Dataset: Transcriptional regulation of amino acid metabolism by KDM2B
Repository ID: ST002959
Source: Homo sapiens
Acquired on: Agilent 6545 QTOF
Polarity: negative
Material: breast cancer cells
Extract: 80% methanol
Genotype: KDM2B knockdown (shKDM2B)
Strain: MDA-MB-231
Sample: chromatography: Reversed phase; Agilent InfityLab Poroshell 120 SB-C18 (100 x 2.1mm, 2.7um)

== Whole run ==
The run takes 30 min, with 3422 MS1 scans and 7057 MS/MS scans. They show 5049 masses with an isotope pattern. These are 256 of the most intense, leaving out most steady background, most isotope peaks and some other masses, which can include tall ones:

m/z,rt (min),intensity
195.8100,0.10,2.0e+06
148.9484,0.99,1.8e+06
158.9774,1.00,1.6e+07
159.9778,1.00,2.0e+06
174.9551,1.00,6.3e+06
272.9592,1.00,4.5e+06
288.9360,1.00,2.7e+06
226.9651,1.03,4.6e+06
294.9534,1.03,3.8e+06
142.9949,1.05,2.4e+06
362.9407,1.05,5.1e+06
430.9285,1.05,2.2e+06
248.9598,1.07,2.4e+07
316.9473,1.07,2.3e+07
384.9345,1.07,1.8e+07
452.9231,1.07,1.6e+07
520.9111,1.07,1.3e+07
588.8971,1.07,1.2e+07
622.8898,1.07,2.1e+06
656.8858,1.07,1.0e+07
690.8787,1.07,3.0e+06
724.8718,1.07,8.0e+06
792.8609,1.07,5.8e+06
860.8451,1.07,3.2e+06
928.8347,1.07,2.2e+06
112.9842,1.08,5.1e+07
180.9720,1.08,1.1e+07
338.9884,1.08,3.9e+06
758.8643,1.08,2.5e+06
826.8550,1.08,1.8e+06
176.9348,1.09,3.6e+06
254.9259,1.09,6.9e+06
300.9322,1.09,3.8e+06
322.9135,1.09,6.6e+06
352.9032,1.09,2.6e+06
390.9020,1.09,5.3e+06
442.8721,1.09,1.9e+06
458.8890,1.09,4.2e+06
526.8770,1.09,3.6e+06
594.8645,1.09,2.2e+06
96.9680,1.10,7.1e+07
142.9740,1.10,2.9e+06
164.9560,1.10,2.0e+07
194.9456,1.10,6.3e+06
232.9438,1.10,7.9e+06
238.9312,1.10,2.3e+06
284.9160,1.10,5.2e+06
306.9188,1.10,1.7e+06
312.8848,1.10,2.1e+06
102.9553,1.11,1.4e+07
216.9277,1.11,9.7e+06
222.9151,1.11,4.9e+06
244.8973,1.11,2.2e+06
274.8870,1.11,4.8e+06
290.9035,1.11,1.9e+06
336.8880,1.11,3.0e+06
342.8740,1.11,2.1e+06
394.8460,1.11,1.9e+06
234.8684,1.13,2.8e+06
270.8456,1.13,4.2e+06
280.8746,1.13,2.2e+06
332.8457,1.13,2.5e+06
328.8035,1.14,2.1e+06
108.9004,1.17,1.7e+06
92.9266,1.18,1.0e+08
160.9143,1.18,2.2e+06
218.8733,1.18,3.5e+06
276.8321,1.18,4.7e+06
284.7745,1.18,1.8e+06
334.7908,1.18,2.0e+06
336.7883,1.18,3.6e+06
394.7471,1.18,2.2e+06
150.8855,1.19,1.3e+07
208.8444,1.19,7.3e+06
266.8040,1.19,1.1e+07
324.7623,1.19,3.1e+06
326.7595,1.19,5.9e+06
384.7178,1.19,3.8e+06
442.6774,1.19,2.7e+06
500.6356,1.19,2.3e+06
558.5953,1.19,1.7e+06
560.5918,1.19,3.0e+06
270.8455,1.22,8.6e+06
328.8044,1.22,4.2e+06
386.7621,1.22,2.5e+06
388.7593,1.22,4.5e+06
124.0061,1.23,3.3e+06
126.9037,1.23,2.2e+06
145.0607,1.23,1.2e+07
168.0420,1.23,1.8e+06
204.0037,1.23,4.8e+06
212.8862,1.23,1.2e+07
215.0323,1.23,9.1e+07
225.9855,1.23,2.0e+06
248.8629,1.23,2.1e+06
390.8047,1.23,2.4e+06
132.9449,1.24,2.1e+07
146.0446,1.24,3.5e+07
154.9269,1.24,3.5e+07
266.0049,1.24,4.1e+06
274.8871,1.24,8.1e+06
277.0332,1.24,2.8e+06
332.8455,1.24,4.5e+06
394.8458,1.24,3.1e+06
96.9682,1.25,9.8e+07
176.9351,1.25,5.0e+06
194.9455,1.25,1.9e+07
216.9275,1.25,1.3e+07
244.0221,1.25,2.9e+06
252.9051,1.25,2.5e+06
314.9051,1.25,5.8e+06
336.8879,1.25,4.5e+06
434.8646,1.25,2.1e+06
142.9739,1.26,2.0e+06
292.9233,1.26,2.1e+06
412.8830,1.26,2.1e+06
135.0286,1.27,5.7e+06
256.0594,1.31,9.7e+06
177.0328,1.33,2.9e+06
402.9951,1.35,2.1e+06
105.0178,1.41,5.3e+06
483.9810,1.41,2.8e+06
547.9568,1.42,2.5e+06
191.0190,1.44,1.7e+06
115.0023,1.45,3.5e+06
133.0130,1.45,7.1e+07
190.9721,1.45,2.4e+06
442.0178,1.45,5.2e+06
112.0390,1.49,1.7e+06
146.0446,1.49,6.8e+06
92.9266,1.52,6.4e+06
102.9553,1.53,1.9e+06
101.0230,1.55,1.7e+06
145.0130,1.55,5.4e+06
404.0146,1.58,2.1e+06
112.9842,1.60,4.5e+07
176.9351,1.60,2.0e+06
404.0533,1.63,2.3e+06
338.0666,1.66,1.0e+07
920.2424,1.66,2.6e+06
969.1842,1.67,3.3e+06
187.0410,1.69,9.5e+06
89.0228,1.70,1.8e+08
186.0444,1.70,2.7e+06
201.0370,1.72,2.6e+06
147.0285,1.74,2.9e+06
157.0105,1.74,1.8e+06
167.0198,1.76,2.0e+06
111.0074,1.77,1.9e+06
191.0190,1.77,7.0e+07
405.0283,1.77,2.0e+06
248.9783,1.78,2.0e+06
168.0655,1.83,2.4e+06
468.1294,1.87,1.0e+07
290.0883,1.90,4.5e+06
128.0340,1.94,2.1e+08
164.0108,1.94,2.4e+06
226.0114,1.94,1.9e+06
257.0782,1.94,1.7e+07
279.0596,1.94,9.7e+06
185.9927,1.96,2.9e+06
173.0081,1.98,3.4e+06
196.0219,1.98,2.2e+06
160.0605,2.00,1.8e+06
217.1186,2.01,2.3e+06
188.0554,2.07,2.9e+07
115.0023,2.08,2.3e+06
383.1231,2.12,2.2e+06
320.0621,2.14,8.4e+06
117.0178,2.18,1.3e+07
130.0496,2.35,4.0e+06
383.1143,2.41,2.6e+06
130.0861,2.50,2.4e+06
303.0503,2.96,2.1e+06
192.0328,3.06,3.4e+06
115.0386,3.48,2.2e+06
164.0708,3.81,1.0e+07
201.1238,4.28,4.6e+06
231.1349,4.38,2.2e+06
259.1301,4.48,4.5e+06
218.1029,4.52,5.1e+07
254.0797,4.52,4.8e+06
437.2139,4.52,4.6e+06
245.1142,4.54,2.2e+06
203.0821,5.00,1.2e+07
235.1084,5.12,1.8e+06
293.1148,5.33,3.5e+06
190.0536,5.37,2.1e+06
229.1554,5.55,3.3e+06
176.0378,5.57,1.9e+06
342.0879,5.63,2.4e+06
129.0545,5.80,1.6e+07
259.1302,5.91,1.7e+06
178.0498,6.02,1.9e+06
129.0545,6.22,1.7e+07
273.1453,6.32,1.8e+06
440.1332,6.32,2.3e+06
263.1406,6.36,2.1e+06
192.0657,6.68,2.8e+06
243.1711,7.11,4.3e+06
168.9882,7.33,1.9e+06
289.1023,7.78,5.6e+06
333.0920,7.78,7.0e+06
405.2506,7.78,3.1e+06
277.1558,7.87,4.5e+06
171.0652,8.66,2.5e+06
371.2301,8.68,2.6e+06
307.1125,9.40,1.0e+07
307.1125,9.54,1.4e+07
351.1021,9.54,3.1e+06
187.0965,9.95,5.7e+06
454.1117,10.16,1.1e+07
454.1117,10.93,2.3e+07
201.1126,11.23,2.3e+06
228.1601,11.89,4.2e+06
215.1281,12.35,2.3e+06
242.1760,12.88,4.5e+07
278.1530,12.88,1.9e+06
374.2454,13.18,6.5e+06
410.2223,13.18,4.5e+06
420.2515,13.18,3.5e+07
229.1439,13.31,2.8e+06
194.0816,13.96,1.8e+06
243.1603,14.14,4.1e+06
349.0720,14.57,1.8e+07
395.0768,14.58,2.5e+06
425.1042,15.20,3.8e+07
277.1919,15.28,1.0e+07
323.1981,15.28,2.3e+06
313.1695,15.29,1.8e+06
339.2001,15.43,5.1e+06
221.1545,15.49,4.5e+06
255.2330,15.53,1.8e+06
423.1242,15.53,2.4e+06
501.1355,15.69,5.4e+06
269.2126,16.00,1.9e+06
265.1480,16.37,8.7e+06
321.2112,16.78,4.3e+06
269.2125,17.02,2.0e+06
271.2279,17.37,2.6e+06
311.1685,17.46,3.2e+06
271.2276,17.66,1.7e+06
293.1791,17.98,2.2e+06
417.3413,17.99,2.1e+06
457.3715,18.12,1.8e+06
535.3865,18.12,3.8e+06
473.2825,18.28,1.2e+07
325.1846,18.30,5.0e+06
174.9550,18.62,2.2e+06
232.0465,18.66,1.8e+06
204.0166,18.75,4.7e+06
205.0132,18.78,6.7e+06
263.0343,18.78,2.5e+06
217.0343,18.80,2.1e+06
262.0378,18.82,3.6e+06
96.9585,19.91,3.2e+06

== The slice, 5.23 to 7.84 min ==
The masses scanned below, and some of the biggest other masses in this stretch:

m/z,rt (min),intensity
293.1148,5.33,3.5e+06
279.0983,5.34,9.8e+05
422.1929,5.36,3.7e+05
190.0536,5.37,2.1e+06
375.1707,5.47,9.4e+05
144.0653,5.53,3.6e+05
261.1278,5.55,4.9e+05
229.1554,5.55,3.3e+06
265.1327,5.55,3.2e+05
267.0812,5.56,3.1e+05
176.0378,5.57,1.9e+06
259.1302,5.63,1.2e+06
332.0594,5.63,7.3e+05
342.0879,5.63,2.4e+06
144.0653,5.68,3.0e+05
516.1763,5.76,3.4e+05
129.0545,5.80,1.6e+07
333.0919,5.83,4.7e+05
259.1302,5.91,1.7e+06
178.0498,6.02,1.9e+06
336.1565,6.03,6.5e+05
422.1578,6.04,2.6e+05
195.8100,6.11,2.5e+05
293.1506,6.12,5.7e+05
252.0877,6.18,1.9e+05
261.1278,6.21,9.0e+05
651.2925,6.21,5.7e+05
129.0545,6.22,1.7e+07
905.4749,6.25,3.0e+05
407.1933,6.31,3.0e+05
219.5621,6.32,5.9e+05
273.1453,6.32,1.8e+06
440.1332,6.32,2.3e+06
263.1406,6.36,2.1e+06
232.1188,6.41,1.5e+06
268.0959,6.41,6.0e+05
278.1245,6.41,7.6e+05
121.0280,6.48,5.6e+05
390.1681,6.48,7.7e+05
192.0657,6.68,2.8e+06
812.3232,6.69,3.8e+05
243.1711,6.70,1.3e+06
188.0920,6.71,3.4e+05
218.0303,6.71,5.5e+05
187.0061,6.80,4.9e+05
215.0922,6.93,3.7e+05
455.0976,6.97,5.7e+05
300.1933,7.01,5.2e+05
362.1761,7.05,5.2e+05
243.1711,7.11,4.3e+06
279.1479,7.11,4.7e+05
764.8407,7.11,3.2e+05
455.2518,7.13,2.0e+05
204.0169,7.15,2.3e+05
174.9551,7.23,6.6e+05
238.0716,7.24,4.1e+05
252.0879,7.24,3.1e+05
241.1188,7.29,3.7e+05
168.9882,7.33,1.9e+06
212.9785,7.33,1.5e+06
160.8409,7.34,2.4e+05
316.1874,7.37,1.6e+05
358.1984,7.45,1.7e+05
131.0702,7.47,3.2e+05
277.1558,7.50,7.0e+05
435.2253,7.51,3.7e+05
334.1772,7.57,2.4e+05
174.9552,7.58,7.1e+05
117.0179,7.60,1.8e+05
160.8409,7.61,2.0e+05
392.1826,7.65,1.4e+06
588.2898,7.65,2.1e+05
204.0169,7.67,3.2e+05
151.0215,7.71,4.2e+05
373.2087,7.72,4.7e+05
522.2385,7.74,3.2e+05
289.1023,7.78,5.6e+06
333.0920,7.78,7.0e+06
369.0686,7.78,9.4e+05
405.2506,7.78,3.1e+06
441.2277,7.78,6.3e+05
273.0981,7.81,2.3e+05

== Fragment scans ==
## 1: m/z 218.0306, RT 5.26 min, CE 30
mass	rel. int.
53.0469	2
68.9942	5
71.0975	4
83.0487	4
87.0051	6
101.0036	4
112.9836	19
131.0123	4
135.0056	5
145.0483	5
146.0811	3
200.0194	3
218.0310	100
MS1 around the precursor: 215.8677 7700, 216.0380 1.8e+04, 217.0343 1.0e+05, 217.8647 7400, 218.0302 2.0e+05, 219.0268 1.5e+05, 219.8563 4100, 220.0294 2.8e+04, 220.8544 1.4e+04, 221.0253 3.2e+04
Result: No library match. No formula scored well. Mass differences fit H2O to 200.0194.

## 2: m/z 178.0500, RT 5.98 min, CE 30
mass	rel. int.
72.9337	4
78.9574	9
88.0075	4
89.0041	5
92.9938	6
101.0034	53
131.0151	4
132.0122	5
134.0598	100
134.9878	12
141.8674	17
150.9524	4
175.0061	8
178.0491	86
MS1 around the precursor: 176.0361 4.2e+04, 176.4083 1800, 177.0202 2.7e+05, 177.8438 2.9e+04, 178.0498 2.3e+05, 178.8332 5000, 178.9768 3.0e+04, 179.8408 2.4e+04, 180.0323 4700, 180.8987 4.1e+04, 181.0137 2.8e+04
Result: C9H8NO3-; most likely C9H9NO3 as [M-H]-. No structure assigned. Confidence 0.79.
Possible structures for C9H9NO3 [M-H]- (probability): 4-Acetamidobenzoic acid, CC(=O)Nc1ccc(C(=O)O)cc1 (12%) | Hippuric acid, O=C(O)CNC(=O)c1ccccc1 (5%) | 3-(3-amino-5-hydroxyphenyl)prop-2-enoic acid, Nc1cc(O)cc(C=CC(=O)O)c1 (4%) | none of these (79%)
Fragment ions: m/z 134.0598 C8H8NO- (CO2 lost) | m/z 178.0491 C9H8NO3- (precursor)

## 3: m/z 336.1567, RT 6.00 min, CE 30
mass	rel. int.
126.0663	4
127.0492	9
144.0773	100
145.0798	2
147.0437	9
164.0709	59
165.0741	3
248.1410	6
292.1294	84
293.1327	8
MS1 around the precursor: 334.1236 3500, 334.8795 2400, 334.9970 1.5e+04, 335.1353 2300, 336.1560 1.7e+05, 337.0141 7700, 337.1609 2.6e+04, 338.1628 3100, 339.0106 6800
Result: C16H22N3O5-; most likely C16H23N3O5 as [M-H]-. No structure assigned. Confidence 1.00.
Possible structures for C16H23N3O5 [M-H]- (probability): Ala-Thr-Phe, CC(N)C(=O)NC(C(=O)NC(Cc1ccccc1)C(=O)O)C(C)O (50%) | Thr-Ala-Phe, CC(NC(=O)C(N)C(C)O)C(=O)NC(Cc1ccccc1)C(=O)O (10%) | none of these (40%)
Fragment ions: m/z 144.0773 C5H10N3O2- | m/z 147.0437 C9H7O2- | m/z 164.0709 C9H10NO2-

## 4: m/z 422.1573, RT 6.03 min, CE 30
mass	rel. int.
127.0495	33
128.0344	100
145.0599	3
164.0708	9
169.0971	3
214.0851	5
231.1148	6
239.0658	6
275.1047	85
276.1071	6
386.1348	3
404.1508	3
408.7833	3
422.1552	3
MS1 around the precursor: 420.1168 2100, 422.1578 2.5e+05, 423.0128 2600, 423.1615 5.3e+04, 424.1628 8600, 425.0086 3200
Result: C19H24N3O8-; most likely C19H25N3O8 as [M-H]-. No structure assigned. Confidence 0.99. Class: Carboxylic acids and derivatives.
Possible structures for C19H25N3O8 [M-H]- (probability): Glu-Glu-Phe, NC(CCC(=O)O)C(=O)NC(CCC(=O)O)C(=O)NC(Cc1ccccc1)C(=O)O (23%) | NC(CCC(=O)NC(CCC(=O)O)C(=O)NC(Cc1ccccc1)C(=O)O)C(=O)O (in silico) (6%) | none of these (71%)
Fragment ions: m/z 127.0495 C5H7N2O2- | m/z 128.0344 C5H6NO3- | m/z 164.0708 C9H10NO2- | m/z 214.0851 C13H12NO2- | m/z 239.0658 C10H11N2O5- | m/z 275.1047 C17H13N3O-• | m/z 422.1552 C19H24N3O8- (precursor)

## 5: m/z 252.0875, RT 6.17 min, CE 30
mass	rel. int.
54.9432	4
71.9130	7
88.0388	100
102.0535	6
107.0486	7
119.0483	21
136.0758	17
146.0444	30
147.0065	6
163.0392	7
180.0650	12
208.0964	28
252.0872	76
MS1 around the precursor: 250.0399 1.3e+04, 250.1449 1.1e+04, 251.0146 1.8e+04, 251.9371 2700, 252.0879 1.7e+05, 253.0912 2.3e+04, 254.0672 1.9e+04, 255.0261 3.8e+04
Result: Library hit: N-Lactoyl-tyrosine (N-Lac-Tyr); C12H15NO5; [M-H]-; CC(O)C(O)=NC(Cc1ccc(O)cc1)C(=O)O.
Fragment ions: m/z 88.0388 C3H6NO2- | m/z 107.0486 C7H7O- (*Cc1ccc(O)cc1) | m/z 119.0483 C8H7O- | m/z 136.0758 C8H10NO- | m/z 146.0444 C5H8NO4- (*C(N=C(O)C(C)O)C(=O)O) | m/z 163.0392 C9H7O3- (*C(Cc1ccc(O)cc1)C(=O)O) | m/z 180.0650 C9H10NO3- (C3H4O2 lost) | m/z 208.0964 C11H14NO3- (CO2 lost) | m/z 252.0872 C12H14NO5- (precursor)

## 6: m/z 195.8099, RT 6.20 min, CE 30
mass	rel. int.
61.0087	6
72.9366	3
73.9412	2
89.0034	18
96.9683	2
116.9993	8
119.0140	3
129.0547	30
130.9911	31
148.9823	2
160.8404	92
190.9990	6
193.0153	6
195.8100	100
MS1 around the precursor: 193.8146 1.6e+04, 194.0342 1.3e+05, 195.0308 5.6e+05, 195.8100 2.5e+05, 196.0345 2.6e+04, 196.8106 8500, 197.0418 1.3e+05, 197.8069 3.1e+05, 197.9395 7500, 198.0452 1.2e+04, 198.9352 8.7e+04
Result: Reads as inorganic or metal-containing ion. Confidence 0.80. The spectrum may be mixed.

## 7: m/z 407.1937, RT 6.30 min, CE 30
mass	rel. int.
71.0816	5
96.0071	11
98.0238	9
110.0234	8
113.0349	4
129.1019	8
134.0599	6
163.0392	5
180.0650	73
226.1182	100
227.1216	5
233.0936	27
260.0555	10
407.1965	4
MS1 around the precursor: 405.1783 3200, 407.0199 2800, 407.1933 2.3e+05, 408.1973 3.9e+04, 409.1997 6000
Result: The ion is C19H27N4O6-. Confidence 1.00. Class: Polypeptides.
Fragment ions: m/z 98.0238 C4H4NO2- | m/z 110.0234 C5H4NO2- | m/z 113.0349 C4H5N2O2- | m/z 129.1019 C6H13N2O- | m/z 134.0599 C8H8NO- | m/z 163.0392 C9H7O3- | m/z 180.0650 C9H10NO3- | m/z 226.1182 C10H16N3O3-

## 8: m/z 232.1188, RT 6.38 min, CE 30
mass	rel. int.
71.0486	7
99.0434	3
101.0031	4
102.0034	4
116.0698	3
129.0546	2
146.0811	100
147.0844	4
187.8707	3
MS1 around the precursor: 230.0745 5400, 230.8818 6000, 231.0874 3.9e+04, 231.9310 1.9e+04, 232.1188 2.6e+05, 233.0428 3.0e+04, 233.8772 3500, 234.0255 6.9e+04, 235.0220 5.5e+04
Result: C10H18NO5-; most likely C10H19NO5 as [M-H]-. No structure assigned. Confidence 0.98.
Possible structures for C10H19NO5 [M-H]- (probability): Methyl pantothenate, COC(=O)CCNC(=O)C(O)C(C)(C)CO (45%) | CC(CNC(=O)C(O)C(C)(C)CO)C(=O)O (5%) | Hopantenic acid, CC(C)(CO)C(O)C(=O)NCCCC(=O)O (4%) | none of these (46%)
Fragment ions: m/z 146.0811 C6H12NO3- (C4H6O2 lost)

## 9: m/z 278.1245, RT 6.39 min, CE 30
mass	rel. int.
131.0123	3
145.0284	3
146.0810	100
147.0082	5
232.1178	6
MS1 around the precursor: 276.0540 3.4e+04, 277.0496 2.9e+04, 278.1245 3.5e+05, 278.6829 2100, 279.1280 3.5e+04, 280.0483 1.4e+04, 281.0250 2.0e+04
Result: Elutes with scan 8, and the two masses fit one molecule, C10H19NO5, as [M-H]- there and [M+HCOO]- here. That would make the ion C11H20NO7-.
Fragment ions: m/z 146.0810 C6H12NO3- | m/z 232.1178 C10H18NO5- (CH2O2 lost)

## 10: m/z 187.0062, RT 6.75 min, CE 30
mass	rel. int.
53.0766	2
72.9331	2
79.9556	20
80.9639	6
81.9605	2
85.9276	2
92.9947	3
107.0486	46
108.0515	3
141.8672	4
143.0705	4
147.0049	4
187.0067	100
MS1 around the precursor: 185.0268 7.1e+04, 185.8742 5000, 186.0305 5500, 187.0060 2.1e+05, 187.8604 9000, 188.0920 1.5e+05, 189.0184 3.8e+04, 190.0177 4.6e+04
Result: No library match. No formula scored well. Mass differences fit SO3 to 107.0486.

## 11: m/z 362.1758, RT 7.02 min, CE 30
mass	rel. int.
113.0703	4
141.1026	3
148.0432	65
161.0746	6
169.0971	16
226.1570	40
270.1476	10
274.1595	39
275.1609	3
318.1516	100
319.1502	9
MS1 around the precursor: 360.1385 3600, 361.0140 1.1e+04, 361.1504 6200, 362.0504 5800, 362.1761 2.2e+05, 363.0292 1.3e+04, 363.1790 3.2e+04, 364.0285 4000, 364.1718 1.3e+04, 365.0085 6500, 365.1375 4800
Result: C15H28N3O5S-; most likely C15H29N3O5S as [M-H]-. No structure assigned.

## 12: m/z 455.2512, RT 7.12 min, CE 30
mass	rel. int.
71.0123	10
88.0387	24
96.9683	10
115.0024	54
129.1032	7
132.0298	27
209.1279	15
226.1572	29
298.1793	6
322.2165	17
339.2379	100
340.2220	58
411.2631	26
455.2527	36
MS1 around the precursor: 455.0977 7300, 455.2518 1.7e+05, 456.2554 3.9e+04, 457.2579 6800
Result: C21H35N4O7-; most likely C21H36N4O7 as [M-H]-. No structure assigned. Confidence 0.96.
Fragment ions: m/z 115.0024 C4H3O4- | m/z 129.1032 C6H13N2O- | m/z 132.0298 C4H6NO4- | m/z 209.1279 C11H17N2O2- | m/z 298.1793 C19H24NO2- | m/z 339.2379 C17H31N4O3- | m/z 340.2220 C17H30N3O4- | m/z 455.2527 C21H35N4O7- (precursor)

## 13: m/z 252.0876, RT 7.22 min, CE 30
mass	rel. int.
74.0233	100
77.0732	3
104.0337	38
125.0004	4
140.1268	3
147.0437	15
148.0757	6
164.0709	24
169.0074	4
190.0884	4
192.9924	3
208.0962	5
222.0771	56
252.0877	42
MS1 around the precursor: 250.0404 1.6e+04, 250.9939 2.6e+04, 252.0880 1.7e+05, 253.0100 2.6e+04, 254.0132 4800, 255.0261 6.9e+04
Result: C12H14NO5-; most likely C12H15NO5 as [M-H]-. No structure assigned. Confidence 0.99. Class: Carboxylic acids and derivatives.
Possible structures for C12H15NO5 [M-H]- (probability): O=C(NC(Cc1ccccc1)C(=O)O)C(O)CO (in silico) (20%) | COc1ccc(CC(=O)NC(CO)C(=O)O)cc1 (3%) | none of these (77%)
Fragment ions: m/z 74.0233 C2H4NO2- | m/z 104.0337 C3H6NO3- | m/z 147.0437 C9H7O2- | m/z 148.0757 C9H10NO- | m/z 164.0709 C9H10NO2- (C3H4O3 lost) | m/z 208.0962 C11H14NO3- (CO2 lost) | m/z 252.0877 C12H14NO5- (precursor)

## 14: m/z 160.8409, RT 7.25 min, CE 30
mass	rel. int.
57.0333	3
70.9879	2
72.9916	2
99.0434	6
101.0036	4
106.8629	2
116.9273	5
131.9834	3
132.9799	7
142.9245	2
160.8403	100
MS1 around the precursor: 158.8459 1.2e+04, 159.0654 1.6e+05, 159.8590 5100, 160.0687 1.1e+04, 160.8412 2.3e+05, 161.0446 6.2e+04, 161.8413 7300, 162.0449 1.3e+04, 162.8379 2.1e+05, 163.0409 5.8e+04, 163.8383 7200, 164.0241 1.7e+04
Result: Reads as inorganic or metal-containing ion. This scan alone may not settle the call. Confidence 0.78.

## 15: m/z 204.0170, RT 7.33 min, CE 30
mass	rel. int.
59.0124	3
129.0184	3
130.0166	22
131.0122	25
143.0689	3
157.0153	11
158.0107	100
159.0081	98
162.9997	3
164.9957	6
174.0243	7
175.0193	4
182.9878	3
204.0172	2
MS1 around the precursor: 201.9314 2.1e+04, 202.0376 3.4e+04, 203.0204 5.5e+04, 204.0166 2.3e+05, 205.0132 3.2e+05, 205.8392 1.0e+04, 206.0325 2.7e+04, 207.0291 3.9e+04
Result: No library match. No formula scored well. Mass differences fit CH2O2 to 158.0107, C2H2O3 to 130.0166.

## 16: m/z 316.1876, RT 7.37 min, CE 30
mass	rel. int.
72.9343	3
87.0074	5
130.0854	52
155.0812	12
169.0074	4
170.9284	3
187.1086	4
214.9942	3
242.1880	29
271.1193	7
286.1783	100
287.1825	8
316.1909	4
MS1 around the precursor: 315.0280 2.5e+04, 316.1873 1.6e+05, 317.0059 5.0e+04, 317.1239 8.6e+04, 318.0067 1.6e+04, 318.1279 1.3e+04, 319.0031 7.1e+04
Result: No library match. No formula scored well.

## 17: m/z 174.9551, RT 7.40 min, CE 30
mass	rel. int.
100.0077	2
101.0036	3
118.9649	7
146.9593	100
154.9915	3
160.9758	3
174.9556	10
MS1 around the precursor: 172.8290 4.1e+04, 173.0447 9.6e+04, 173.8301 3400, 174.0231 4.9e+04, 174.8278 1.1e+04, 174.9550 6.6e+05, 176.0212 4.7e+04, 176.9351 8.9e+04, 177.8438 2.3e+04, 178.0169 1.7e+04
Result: Reads as inorganic or metal-containing ion. This scan alone may not settle the call. Confidence 0.78.

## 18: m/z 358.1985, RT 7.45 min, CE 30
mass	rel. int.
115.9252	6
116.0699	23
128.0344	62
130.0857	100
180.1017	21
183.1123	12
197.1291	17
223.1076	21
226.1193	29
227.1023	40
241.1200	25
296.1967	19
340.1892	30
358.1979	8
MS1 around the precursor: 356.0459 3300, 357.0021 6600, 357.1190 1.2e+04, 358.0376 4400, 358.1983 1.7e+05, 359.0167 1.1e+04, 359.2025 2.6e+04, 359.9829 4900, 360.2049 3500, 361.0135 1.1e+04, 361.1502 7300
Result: C16H28N3O6-; most likely C16H29N3O6 as [M-H]-. No structure assigned. Confidence 0.97.
Fragment ions: m/z 116.0699 C5H10NO2- | m/z 128.0344 C5H6NO3- | m/z 130.0857 C6H12NO2- | m/z 180.1017 C10H14NO2- | m/z 183.1123 C9H15N2O2- | m/z 223.1076 C11H15N2O3- | m/z 226.1193 C12H18O4-• | m/z 227.1023 C10H15N2O4- | m/z 241.1200 C14H15N3O-• | m/z 296.1967 C15H26N3O3- (CH2O3 lost) | m/z 358.1979 C16H28N3O6- (precursor)

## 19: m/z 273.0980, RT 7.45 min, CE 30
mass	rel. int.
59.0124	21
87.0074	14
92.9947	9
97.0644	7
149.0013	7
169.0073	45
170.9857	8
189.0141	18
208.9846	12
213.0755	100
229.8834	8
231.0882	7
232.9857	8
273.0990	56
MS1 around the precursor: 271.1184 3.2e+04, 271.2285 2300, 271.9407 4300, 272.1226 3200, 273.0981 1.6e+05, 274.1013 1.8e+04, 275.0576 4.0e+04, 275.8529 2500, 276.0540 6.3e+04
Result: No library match. No formula scored well. Mass differences fit C2H4O2 to 213.0755.

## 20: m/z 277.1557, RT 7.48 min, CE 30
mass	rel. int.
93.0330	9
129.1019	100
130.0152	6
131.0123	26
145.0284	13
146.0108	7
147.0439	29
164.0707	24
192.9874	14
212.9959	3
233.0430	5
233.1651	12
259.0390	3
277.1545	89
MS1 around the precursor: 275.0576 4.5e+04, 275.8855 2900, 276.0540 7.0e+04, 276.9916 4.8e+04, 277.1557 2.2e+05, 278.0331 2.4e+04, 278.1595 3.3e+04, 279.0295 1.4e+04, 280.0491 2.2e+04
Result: The ion is C15H21N2O3-. Confidence 1.00.
Fragment ions: m/z 93.0330 C6H5O- | m/z 129.1019 C6H13N2O- | m/z 145.0284 C9H5O2- | m/z 147.0439 C9H7O2- | m/z 164.0707 C9H10NO2- | m/z 277.1545 C15H21N2O3- (precursor)

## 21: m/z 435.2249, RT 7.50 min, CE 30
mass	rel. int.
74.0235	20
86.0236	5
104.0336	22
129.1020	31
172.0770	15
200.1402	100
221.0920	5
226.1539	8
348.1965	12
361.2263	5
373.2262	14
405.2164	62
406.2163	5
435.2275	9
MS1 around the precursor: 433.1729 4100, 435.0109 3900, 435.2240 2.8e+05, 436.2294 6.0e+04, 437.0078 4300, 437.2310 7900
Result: C21H31N4O6-; most likely C21H32N4O6 as [M-H]-. No structure assigned. Confidence 0.95.
Fragment ions: m/z 74.0235 C2H4NO2- | m/z 86.0236 C3H4NO2- | m/z 104.0336 C3H6NO3- | m/z 129.1020 C6H13N2O- | m/z 221.0920 C11H13N2O3- | m/z 226.1539 C11H20N3O2-

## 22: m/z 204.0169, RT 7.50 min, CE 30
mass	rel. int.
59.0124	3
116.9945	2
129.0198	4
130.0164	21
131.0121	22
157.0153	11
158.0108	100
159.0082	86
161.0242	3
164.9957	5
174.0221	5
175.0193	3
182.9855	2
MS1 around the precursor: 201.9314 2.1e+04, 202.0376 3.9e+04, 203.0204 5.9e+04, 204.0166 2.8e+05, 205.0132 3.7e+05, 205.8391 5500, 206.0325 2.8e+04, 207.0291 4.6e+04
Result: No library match. No formula scored well. Mass differences fit CH2O2 to 158.0108, C2H2O3 to 130.0164.

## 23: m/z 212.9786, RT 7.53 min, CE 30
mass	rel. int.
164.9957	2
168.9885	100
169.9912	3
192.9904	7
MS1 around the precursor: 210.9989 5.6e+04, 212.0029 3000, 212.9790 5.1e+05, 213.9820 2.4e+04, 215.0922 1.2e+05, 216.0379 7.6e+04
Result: Likely PFBA, O=C(O)C(F)(F)C(F)(F)C(F)(F)F or a close isomer (C4HF7O2, [M-H]-). Confidence 0.84.
Possible structures for C4HF7O2 [M-H]- (probability): PFBA, O=C(O)C(F)(F)C(F)(F)C(F)(F)F (48%) | none of these (52%)
Fragment ions: m/z 168.9885 C3F7- (CO2 lost)

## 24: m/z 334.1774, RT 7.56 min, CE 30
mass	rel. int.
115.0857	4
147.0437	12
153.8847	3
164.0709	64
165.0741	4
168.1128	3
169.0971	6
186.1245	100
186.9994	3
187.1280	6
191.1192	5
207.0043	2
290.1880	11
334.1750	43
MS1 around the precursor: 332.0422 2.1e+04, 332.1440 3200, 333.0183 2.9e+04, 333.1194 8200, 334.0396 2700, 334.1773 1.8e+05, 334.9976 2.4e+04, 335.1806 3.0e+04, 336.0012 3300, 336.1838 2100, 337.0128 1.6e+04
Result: C17H24N3O4-; most likely C17H25N3O4 as [M-H]-. No structure assigned. Confidence 0.97.
Possible structures for C17H25N3O4 [M-H]- (probability): Gly-Leu-Phe, CC(C)CC(NC(=O)CN)C(=O)NC(Cc1ccccc1)C(=O)O (7%) | Gly-Ile-Phe, CCC(C)C(NC(=O)CN)C(=O)NC(Cc1ccccc1)C(=O)O (4%) | none of these (89%)
Fragment ions: m/z 147.0437 C9H7O2- | m/z 164.0709 C9H10NO2- | m/z 169.0971 C8H13N2O2- | m/z 334.1750 C17H24N3O4- (precursor)

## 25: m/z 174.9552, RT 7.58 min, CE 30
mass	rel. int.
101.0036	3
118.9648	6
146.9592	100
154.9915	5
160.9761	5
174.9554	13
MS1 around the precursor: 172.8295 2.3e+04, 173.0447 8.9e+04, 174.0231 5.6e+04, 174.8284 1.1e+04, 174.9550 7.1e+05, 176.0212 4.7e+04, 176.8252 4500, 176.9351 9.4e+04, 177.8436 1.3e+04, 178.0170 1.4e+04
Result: Reads as inorganic or metal-containing ion. This scan alone may not settle the call. Confidence 0.78.

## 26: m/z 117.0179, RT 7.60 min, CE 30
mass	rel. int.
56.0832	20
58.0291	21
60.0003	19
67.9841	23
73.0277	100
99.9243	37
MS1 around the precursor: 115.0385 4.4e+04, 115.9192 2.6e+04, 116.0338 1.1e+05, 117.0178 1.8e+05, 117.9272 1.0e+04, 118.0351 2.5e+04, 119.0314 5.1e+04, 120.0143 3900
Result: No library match. No formula scored well. Mass differences fit CO2 to 73.0277.

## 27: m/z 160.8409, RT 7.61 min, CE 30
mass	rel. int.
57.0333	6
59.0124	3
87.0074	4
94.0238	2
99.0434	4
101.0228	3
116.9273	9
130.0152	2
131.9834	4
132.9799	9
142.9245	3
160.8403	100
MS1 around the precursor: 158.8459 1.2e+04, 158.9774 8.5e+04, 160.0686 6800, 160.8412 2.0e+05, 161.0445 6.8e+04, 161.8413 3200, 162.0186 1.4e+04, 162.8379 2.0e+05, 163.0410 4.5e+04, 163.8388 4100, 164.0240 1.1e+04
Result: Reads as inorganic or metal-containing ion. This scan alone may not settle the call. Confidence 0.78.

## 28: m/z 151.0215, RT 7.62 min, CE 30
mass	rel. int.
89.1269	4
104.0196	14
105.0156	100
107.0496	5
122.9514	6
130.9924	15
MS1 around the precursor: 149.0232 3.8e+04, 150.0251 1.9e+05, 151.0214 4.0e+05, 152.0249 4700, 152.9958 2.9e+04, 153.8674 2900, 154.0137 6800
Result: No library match. No formula scored well. Mass differences fit CH2O2 to 105.0156.

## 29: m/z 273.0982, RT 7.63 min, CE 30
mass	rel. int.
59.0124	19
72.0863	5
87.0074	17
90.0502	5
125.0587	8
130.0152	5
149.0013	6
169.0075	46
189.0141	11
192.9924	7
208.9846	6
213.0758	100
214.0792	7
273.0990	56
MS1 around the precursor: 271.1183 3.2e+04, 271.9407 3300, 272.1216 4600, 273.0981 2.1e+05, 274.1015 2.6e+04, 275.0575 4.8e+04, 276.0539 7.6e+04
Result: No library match. No formula scored well. Mass differences fit C2H4O2 to 213.0758.

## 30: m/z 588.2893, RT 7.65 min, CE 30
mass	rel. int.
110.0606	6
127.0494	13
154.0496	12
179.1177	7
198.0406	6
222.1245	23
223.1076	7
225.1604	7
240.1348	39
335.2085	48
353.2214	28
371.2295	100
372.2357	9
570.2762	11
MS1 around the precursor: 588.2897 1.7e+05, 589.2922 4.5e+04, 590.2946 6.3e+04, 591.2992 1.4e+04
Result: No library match. No formula scored well.

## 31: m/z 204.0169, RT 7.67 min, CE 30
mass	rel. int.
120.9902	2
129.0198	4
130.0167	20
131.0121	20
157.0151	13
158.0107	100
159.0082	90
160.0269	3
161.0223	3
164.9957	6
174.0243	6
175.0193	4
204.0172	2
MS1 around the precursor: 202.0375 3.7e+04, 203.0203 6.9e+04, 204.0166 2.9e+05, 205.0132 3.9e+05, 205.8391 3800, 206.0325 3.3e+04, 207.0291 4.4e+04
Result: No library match. No formula scored well. Mass differences fit CH2O2 to 158.0107, C2H2O3 to 130.0167.

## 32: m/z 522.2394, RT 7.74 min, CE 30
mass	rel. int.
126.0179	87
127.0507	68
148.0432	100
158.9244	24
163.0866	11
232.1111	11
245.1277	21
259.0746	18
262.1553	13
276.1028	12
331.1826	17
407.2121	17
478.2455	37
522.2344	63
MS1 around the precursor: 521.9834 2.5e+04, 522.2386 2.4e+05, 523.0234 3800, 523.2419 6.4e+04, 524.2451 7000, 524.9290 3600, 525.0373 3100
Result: C24H36N5O6S-; most likely C24H37N5O6S as [M-H]-. No structure assigned. Confidence 0.98.
Possible structures for C24H37N5O6S [M-H]- (probability): CSCCC(NC(=O)C(CCC(N)=O)NC(=O)C(NC(=O)C(N)Cc1ccccc1)C(C)C)C(=O)O (in silico) (19%) | none of these (81%)
Fragment ions: m/z 126.0179 C5H4NO3- | m/z 127.0507 C5H7N2O2- | m/z 148.0432 C5H10NO2S- | m/z 163.0866 C9H11N2O- | m/z 245.1277 C14H17N2O2- | m/z 262.1553 C16H22O3-• | m/z 276.1028 C13H16N4OS-• | m/z 331.1826 C19H27N2OS- | m/z 407.2121 C23H29N5S-• | m/z 478.2455 C23H36N5O4S- (CO2 lost) | m/z 522.2344 C24H36N5O6S- (precursor)

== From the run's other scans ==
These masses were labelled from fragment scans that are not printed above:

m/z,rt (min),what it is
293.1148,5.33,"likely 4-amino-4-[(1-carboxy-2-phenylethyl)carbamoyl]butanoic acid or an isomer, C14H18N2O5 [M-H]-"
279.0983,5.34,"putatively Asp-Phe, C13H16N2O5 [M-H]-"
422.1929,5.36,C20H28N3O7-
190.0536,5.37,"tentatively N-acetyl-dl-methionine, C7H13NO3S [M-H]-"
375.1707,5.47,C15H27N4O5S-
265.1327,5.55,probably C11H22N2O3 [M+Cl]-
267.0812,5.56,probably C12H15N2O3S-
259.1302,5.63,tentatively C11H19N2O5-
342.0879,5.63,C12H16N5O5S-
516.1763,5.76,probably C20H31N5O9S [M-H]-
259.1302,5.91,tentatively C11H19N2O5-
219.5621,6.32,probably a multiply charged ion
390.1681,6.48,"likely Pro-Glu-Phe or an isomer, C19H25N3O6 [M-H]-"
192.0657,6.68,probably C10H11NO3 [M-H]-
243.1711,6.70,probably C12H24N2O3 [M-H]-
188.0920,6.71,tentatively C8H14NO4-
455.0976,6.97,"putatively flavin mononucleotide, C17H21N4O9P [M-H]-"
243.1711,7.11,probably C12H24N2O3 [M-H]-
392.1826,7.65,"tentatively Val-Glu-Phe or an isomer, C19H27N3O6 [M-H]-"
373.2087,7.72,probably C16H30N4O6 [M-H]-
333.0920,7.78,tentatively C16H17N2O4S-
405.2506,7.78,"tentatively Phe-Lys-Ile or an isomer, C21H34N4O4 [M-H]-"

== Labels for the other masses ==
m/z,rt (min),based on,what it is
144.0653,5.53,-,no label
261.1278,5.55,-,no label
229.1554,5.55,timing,probably [M-H]- of the molecule that gives 265.1327 (C11H22N2O3)
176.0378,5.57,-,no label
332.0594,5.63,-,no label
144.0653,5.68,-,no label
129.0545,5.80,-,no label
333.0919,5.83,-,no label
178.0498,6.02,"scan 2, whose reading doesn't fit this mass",no label
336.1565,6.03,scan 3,probably C16H23N3O5 [M-H]-
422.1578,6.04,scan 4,probably C19H25N3O8 [M-H]-
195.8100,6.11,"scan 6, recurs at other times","probably an inorganic or metal-containing ion (perhaps background, or a peak's tail)"
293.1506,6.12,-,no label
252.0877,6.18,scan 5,"putatively N-Lactoyl-tyrosine (N-Lac-Tyr), C12H15NO5 [M-H]-"
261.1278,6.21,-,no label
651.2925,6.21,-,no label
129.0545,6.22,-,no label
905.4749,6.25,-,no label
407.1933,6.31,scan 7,C19H27N4O6-
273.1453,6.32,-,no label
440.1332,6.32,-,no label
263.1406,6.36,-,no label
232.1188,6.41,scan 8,probably C10H19NO5 [M-H]-
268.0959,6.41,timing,probably [M+Cl]- of the molecule that gives 232.1188 (C10H19NO5)
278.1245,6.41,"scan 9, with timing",probably [M+HCOO]- of the molecule that gives 232.1188 (C10H19NO5)
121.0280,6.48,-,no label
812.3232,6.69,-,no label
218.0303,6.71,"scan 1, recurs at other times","no label (perhaps background, or a peak's tail)"
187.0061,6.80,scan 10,no label
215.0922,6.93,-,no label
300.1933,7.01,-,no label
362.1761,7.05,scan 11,probably C15H29N3O5S [M-H]-
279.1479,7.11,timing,probably [M+Cl]- of the molecule that gives 243.1711 (C12H24N2O3)
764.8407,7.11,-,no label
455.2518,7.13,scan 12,probably C21H36N4O7 [M-H]-
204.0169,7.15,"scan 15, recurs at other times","no label (perhaps background, or a peak's tail)"
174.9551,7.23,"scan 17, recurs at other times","probably an inorganic or metal-containing ion (perhaps background, or a peak's tail)"
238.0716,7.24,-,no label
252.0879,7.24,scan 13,probably C12H15NO5 [M-H]-
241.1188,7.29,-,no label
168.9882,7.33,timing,"probably an in-source fragment of the molecule that gives 212.9785 (likely PFBA or an isomer), usually a lab contaminant"
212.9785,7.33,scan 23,"likely PFBA or an isomer, C4HF7O2 [M-H]-, usually a lab contaminant"
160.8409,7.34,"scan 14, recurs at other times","probably an inorganic or metal-containing ion (perhaps background, or a peak's tail)"
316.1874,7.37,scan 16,no label
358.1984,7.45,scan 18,probably C16H29N3O6 [M-H]-
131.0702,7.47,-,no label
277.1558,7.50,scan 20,C15H21N2O3-
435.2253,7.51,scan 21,probably C21H32N4O6 [M-H]-
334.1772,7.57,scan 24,probably C17H25N3O4 [M-H]-
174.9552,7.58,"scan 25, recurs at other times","probably an inorganic or metal-containing ion (perhaps background, or a peak's tail)"
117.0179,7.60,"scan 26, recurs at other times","no label (perhaps background, or a peak's tail)"
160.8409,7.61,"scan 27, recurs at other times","probably an inorganic or metal-containing ion (perhaps background, or a peak's tail)"
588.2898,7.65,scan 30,no label
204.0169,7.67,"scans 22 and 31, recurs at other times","no label (perhaps background, or a peak's tail)"
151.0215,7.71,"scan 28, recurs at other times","no label (perhaps background, or a peak's tail)"
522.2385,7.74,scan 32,probably C24H37N5O6S [M-H]-
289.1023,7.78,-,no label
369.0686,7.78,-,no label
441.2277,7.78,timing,probably [M+Cl]- of the molecule that gives 405.2506 (tentatively Phe-Lys-Ile or an isomer)
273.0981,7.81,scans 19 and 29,no label

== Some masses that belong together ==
- At 5.55 min, 2 masses probably come from one molecule, C11H22N2O3: 265.1327 [M+Cl]- and 229.1554 [M-H]-.
- At 6.41 min, 3 masses probably come from one molecule, C10H19NO5: 232.1188 [M-H]-, 278.1245 [M+HCOO]- and 268.0959 [M+Cl]-.
- At 7.11 min, 2 masses probably come from one molecule, C12H24N2O3: 243.1711 [M-H]- and 279.1479 [M+Cl]-.
- At 7.33 min, 2 masses probably come from one molecule, likely PFBA or an isomer (C4HF7O2), usually a lab contaminant: 212.9785 [M-H]- and 168.9882 fragment.
- At 7.78 min, 2 masses probably come from one molecule, tentatively Phe-Lys-Ile or an isomer (C21H34N4O4): 405.2506 [M-H]- and 441.2277 [M+Cl]-.